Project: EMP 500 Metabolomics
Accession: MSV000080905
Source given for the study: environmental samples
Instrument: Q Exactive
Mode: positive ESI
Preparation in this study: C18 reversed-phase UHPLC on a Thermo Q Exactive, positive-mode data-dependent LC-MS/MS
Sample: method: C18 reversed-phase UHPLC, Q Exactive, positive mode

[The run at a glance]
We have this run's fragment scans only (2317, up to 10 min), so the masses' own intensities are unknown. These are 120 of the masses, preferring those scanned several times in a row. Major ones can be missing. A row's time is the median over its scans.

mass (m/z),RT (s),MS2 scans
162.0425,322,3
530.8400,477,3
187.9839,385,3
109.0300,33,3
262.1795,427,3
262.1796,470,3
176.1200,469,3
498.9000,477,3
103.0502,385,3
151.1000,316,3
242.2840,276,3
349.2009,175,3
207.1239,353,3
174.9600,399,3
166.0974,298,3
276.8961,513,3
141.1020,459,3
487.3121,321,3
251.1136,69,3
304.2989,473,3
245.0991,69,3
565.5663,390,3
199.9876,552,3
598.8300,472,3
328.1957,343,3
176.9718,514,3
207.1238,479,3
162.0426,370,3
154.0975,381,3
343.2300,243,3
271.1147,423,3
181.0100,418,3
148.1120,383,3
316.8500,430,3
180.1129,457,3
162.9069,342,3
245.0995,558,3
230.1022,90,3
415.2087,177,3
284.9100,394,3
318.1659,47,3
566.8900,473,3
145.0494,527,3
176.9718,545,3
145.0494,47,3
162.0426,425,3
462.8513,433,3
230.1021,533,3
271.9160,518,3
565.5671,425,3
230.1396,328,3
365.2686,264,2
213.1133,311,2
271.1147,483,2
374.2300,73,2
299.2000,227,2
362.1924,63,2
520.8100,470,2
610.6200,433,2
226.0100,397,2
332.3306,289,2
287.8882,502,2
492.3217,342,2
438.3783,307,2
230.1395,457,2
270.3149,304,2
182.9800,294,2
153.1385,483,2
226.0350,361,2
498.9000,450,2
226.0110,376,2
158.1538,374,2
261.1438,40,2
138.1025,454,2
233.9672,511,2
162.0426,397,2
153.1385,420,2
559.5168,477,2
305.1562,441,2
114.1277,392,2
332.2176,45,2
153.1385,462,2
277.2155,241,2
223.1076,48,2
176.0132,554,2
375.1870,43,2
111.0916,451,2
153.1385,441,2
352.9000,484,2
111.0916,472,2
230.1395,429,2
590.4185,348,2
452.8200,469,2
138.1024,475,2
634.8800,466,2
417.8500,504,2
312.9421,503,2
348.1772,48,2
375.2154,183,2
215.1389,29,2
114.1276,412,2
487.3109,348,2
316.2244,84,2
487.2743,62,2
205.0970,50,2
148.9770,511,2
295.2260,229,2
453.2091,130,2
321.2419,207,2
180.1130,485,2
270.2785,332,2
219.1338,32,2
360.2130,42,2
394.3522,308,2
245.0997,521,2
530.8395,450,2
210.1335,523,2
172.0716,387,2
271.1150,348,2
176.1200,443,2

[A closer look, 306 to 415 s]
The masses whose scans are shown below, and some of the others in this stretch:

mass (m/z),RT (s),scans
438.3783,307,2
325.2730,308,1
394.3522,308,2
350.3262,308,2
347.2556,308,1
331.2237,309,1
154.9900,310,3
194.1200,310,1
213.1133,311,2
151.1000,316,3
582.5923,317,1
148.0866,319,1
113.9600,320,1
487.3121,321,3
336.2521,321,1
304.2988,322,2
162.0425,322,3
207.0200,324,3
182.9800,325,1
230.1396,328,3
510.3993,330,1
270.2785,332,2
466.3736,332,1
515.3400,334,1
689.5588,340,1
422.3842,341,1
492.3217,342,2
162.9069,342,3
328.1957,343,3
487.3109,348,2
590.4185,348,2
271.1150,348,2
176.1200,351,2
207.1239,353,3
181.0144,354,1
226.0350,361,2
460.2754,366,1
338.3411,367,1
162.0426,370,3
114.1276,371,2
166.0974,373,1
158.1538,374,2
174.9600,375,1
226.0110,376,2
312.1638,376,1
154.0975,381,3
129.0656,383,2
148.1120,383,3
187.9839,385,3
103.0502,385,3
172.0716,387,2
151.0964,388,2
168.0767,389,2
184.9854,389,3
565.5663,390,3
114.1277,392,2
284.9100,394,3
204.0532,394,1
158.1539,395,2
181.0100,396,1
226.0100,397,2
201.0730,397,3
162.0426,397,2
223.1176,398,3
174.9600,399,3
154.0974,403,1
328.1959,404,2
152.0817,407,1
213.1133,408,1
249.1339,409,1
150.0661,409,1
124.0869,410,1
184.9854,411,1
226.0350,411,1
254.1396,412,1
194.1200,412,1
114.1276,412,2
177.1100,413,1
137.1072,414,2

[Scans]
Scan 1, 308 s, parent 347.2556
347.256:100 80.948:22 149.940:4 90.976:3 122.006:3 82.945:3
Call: Composition C20H36NaO3+; not identified further. This ion alone may not settle the call.

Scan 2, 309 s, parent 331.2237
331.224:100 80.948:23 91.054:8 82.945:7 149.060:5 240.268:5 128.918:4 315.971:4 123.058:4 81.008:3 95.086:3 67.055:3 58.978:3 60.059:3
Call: Composition C19H32NaO3+; not identified further. This ion alone may not settle the call.

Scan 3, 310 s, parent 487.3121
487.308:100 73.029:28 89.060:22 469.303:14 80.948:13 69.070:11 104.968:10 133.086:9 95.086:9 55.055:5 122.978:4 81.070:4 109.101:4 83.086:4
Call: Mass differences fit H2O to 469.303. By mass alone: 133.086 C6H13O3+, 109.101 C8H13+, 95.086 C7H11+, 89.060 C4H9O2+, 83.086 C6H11+, 81.070 C6H9+, 73.029 C3H5O2+, 69.070 C5H9+, 55.055 C4H7+. Possible markers: 133.086 (polyethylene glycol unit), 89.060 (polyethylene glycol unit). Tentative formulas, best first: C23H43N4O7+ 0.17.

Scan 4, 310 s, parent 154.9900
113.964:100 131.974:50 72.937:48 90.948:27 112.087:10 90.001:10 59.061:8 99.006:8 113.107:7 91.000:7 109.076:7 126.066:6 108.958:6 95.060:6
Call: Reads as inorganic or metal-containing ion.

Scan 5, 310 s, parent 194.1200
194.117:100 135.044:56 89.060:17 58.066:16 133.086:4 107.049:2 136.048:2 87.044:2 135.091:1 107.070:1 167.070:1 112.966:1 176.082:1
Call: Ion C11H16NO2+, likely [M+H]+ of C11H15NO2; structure open.
Candidates for C11H15NO2 [M+H]+, with the chance of each:
  Butyl 4-aminobenzoate, CCCCOC(=O)c1ccc(N)cc1, p=0.20
  pentyl pyridine-4-carboxylate, CCCCCOC(=O)c1ccncc1, p=0.04
  other, p=0.76
Fragment ions:
  194.117 = precursor
  135.044 = C8H7O2+
  107.049 = C7H7O+
  58.066 = C3H8N+

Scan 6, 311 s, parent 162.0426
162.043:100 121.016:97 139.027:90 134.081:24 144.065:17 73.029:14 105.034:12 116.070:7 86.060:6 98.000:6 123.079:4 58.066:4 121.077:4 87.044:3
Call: Reads as calcium adduct ion (CaC2H10N4O2+).

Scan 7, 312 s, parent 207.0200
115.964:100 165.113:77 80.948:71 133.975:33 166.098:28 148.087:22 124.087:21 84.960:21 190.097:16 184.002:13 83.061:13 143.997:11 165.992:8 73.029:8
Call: Unknown.

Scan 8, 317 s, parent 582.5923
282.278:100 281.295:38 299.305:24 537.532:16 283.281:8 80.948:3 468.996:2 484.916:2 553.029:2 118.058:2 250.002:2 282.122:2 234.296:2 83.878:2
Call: Composition C36H76N3O2+; not identified further. This ion alone may not settle the call.
Fragment ions:
  299.305 = C18H39N2O+
  282.278 = C18H36NO+
  281.295 = C18H37N2+

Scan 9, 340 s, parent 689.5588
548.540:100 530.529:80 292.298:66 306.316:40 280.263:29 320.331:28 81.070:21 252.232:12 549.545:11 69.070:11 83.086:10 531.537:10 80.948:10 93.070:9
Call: Ion C38H78N2O6P+, likely [M+H]+ of C38H77N2O6P; structure open. Likely class: Organic phosphoric acids and derivatives.
Fragment ions:
  548.540 = C36H70NO2+
  530.529 = C36H68NO+
  320.331 = C22H42N+
  306.316 = C21H40N+
  280.263 = C18H34NO+
  252.232 = C16H30NO+
  93.070 = C7H9+
  83.086 = C6H11+
  81.070 = C6H9+
  69.070 = C5H9+

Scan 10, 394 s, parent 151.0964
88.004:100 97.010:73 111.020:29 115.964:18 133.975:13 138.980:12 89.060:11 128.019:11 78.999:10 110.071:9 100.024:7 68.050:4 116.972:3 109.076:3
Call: Composition C6H15O4+; not identified further. Some main peaks are unassigned, so the spectrum may be mixed.

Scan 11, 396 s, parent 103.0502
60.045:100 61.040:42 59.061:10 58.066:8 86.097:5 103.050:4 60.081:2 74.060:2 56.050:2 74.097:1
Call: Likely Acetylurea, CC(=O)NC(N)=O (C3H6N2O2, [M+H]+).
Candidates for C3H6N2O2 [M+H]+, with the chance of each:
  Acetylurea, CC(=O)NC(N)=O, p=0.80
  other, p=0.20
Fragment ions:
  103.050 = precursor
  60.045 = C2H6NO+
  59.061 = C2H7N2+

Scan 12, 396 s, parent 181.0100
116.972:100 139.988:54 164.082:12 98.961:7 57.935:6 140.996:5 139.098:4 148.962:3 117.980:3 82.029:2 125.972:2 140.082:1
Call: Reads as inorganic or metal-containing ion. A better scan would help confirm this.

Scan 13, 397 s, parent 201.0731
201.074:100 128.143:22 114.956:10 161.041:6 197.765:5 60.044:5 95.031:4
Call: By mass alone: 60.044 C2H6NO+.

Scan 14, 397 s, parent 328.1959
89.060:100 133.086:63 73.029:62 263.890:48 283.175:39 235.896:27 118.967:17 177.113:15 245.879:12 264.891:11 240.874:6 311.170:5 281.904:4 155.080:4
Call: Likely O=COCCOCCOCCOCCOCCOCCO (C13H26O8, [M+NH4]+).
Candidates for C13H26O8 [M+NH4]+, with the chance of each:
  O=COCCOCCOCCOCCOCCOCCO, p=0.72
  other, p=0.28
Fragment ions:
  311.170 = C13H27O8+
  283.175 = C12H27O7+
  177.113 = C8H17O4+ from *CCOCCOCCOCCO
  133.086 = C6H13O3+ from *CCOCCOCCO
  89.060 = C4H9O2+ from *CCOCCO
  73.029 = C3H5O2+

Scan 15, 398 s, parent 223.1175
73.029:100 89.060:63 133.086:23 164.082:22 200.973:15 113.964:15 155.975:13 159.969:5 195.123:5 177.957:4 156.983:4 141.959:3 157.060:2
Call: Likely 2-[2-[2-(2-hydroxyethoxy)ethoxy]ethoxy]ethyl formate, O=COCCOCCOCCOCCO (C9H18O6, [M+H]+). A better scan would help confirm this.
Candidates for C9H18O6 [M+H]+, with the chance of each:
  2-[2-[2-(2-hydroxyethoxy)ethoxy]ethoxy]ethyl formate, O=COCCOCCOCCOCCO, p=0.73
  other, p=0.27
Fragment ions:
  195.123 = C8H19O5+
  133.086 = C6H13O3+ from *CCOCCOCCO
  89.060 = C4H9O2+ from *CCOCCO
  73.029 = C3H5O2+

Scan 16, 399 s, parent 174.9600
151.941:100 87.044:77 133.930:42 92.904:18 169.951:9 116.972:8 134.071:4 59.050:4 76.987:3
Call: Reads as inorganic or metal-containing ion.

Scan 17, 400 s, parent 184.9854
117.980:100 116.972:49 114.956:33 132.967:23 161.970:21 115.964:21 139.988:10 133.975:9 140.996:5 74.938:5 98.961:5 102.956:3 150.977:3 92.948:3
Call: Reads as inorganic or metal-containing ion.

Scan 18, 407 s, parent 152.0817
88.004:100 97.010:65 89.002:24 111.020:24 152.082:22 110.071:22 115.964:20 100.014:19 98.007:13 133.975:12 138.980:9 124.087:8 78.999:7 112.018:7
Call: Tentative composition C7H10N3O+. Some main peaks are unassigned, so the spectrum may be mixed.

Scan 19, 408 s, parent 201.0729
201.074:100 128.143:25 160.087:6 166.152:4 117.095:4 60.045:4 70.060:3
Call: Unknown.

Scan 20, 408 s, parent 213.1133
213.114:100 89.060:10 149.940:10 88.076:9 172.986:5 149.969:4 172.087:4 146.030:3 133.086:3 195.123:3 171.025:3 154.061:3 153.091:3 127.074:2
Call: Reads as inorganic or metal-containing ion. A better scan would help confirm this.

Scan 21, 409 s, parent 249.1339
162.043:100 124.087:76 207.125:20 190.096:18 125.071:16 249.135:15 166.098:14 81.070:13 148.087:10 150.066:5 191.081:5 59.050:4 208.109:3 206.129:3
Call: Tentative composition C12H17N4O2+. This ion alone may not settle the call.
Fragment ions:
  249.135 = precursor
  207.125 = C10H15N4O+
  191.081 = C10H11N2O2+
  166.098 = C8H12N3O+
  162.043 = C8H6N2O2+•
  150.066 = C7H8N3O+
  148.087 = C8H10N3+
  125.071 = C6H9N2O+
  124.087 = C6H10N3+
  81.070 = C6H9+

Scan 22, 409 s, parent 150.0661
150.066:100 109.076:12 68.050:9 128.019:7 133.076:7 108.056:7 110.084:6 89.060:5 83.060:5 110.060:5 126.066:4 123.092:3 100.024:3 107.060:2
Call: Tentative composition C7H8N3O+.

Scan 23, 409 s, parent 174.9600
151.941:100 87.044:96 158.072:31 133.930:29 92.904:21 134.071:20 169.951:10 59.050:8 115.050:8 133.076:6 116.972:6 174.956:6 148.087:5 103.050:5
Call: Reads as inorganic or metal-containing ion.

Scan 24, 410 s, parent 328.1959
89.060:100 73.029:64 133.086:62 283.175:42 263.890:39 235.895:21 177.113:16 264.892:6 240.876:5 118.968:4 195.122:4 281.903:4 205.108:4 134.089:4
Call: Likely O=COCCOCCOCCOCCOCCOCCO (C13H26O8, [M+NH4]+).
Candidates for C13H26O8 [M+NH4]+, with the chance of each:
  O=COCCOCCOCCOCCOCCOCCO, p=0.74
  other, p=0.26
Fragment ions:
  283.175 = C12H27O7+
  195.122 = C8H19O5+
  177.113 = C8H17O4+ from *CCOCCOCCOCCO
  133.086 = C6H13O3+ from *CCOCCOCCO
  89.060 = C4H9O2+ from *CCOCCO
  73.029 = C3H5O2+

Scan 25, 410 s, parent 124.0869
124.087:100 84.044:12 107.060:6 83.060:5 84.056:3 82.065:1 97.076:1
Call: Composition C6H10N3+; not identified further.
Fragment ions:
  124.087 = precursor
  107.060 = C6H7N2+
  97.076 = C5H9N2+
  84.056 = C3H6N3+
  83.060 = C4H7N2+
  82.065 = C5H8N+

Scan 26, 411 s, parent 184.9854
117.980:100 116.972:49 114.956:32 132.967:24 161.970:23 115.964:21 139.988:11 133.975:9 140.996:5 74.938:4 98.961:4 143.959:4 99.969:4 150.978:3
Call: Reads as inorganic or metal-containing ion.

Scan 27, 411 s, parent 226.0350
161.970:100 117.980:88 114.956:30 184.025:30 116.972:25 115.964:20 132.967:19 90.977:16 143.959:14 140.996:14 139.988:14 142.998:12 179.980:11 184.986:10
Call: Reads as inorganic or metal-containing ion.

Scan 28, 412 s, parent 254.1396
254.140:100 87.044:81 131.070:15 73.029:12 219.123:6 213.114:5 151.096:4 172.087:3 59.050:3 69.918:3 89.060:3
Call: By mass alone: 131.070 C6H11O3+, 87.044 C4H7O2+, 73.029 C3H5O2+.

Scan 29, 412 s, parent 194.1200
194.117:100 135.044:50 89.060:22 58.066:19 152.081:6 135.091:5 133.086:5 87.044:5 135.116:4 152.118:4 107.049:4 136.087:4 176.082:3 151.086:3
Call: Ion C11H16NO2+, likely [M+H]+ of C11H15NO2; structure open.
Fragment ions:
  194.117 = precursor
  135.116 = C10H15+
  135.044 = C8H7O2+
  107.049 = C7H7O+
  87.044 = C4H7O2+
  58.066 = C3H8N+

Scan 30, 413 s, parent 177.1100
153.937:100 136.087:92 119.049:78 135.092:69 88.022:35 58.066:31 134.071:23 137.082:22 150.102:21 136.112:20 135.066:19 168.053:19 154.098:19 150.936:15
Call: By mass alone: 58.066 C3H8N+.

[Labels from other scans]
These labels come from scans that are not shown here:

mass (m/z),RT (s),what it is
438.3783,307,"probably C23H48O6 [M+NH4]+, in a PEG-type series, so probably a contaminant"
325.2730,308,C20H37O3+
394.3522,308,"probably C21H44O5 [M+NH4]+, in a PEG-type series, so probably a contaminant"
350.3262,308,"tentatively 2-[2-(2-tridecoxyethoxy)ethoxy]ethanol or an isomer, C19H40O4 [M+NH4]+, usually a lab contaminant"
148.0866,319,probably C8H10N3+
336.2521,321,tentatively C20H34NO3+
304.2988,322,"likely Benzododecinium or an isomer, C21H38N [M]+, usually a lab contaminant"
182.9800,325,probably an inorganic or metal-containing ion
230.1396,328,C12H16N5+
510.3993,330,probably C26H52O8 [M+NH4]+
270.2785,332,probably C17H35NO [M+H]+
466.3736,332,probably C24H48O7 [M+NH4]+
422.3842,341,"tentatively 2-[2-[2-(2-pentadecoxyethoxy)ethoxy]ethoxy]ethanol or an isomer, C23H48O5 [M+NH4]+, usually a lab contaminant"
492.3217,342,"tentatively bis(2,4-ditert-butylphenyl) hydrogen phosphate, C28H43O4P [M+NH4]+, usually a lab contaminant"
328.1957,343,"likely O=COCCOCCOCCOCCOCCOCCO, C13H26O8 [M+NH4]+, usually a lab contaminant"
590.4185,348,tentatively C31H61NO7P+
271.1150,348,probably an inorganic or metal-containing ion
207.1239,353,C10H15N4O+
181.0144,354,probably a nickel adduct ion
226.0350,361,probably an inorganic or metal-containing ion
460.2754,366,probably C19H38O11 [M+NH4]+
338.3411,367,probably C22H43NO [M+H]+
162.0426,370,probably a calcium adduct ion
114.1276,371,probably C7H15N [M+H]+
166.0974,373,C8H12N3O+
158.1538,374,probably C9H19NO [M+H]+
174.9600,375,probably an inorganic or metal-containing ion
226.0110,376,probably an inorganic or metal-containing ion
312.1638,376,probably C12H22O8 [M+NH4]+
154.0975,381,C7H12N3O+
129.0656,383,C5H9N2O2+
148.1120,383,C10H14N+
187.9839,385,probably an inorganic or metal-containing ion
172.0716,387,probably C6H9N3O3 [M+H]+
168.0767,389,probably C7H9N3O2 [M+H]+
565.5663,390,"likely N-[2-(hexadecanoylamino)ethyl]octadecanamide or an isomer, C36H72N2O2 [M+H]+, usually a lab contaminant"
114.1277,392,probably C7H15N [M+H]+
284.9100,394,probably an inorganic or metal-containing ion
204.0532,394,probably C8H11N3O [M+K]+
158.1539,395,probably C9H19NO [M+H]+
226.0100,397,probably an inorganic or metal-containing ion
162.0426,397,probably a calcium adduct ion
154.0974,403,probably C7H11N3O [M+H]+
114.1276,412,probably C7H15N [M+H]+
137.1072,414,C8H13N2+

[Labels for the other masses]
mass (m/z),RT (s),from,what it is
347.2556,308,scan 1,probably C20H36NaO3+
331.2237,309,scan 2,probably C19H32NaO3+
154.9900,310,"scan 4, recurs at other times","probably an inorganic or metal-containing ion (perhaps background, or a peak's tail)"
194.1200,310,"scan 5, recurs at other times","probably C11H15NO2 [M+H]+ (perhaps background, or a peak's tail)"
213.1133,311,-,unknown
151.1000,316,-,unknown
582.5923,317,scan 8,probably C36H76N3O2+
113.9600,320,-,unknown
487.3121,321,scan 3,unknown
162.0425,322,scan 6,probably a calcium adduct ion
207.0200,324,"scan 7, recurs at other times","unknown (perhaps background, or a peak's tail)"
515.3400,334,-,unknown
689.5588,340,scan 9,probably C38H77N2O6P [M+H]+
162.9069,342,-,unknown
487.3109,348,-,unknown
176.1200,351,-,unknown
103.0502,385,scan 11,"likely Acetylurea, C3H6N2O2 [M+H]+"
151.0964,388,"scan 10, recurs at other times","probably C6H15O4+ (the spectrum may be mixed) (perhaps background, or a peak's tail)"
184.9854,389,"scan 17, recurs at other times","probably an inorganic or metal-containing ion (perhaps background, or a peak's tail)"
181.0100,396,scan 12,probably an inorganic or metal-containing ion
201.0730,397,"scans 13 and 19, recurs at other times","unknown (perhaps background, or a peak's tail)"
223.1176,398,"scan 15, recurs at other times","likely 2-[2-[2-(2-hydroxyethoxy)ethoxy]ethoxy]ethyl formate, C9H18O6 [M+H]+, usually a lab contaminant (perhaps background, or a peak's tail)"
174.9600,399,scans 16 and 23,probably an inorganic or metal-containing ion
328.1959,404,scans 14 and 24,"likely O=COCCOCCOCCOCCOCCOCCO, C13H26O8 [M+NH4]+, usually a lab contaminant"
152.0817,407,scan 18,tentatively C7H10N3O+ (the spectrum may be mixed)
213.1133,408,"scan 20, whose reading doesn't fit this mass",unknown
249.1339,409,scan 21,tentatively C12H17N4O2+
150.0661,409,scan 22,tentatively C7H8N3O+
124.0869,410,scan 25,C6H10N3+
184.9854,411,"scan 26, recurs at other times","probably an inorganic or metal-containing ion (perhaps background, or a peak's tail)"
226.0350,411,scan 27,probably an inorganic or metal-containing ion
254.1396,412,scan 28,unknown
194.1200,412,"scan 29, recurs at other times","probably C11H15NO2 [M+H]+ (perhaps background, or a peak's tail)"
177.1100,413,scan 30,unknown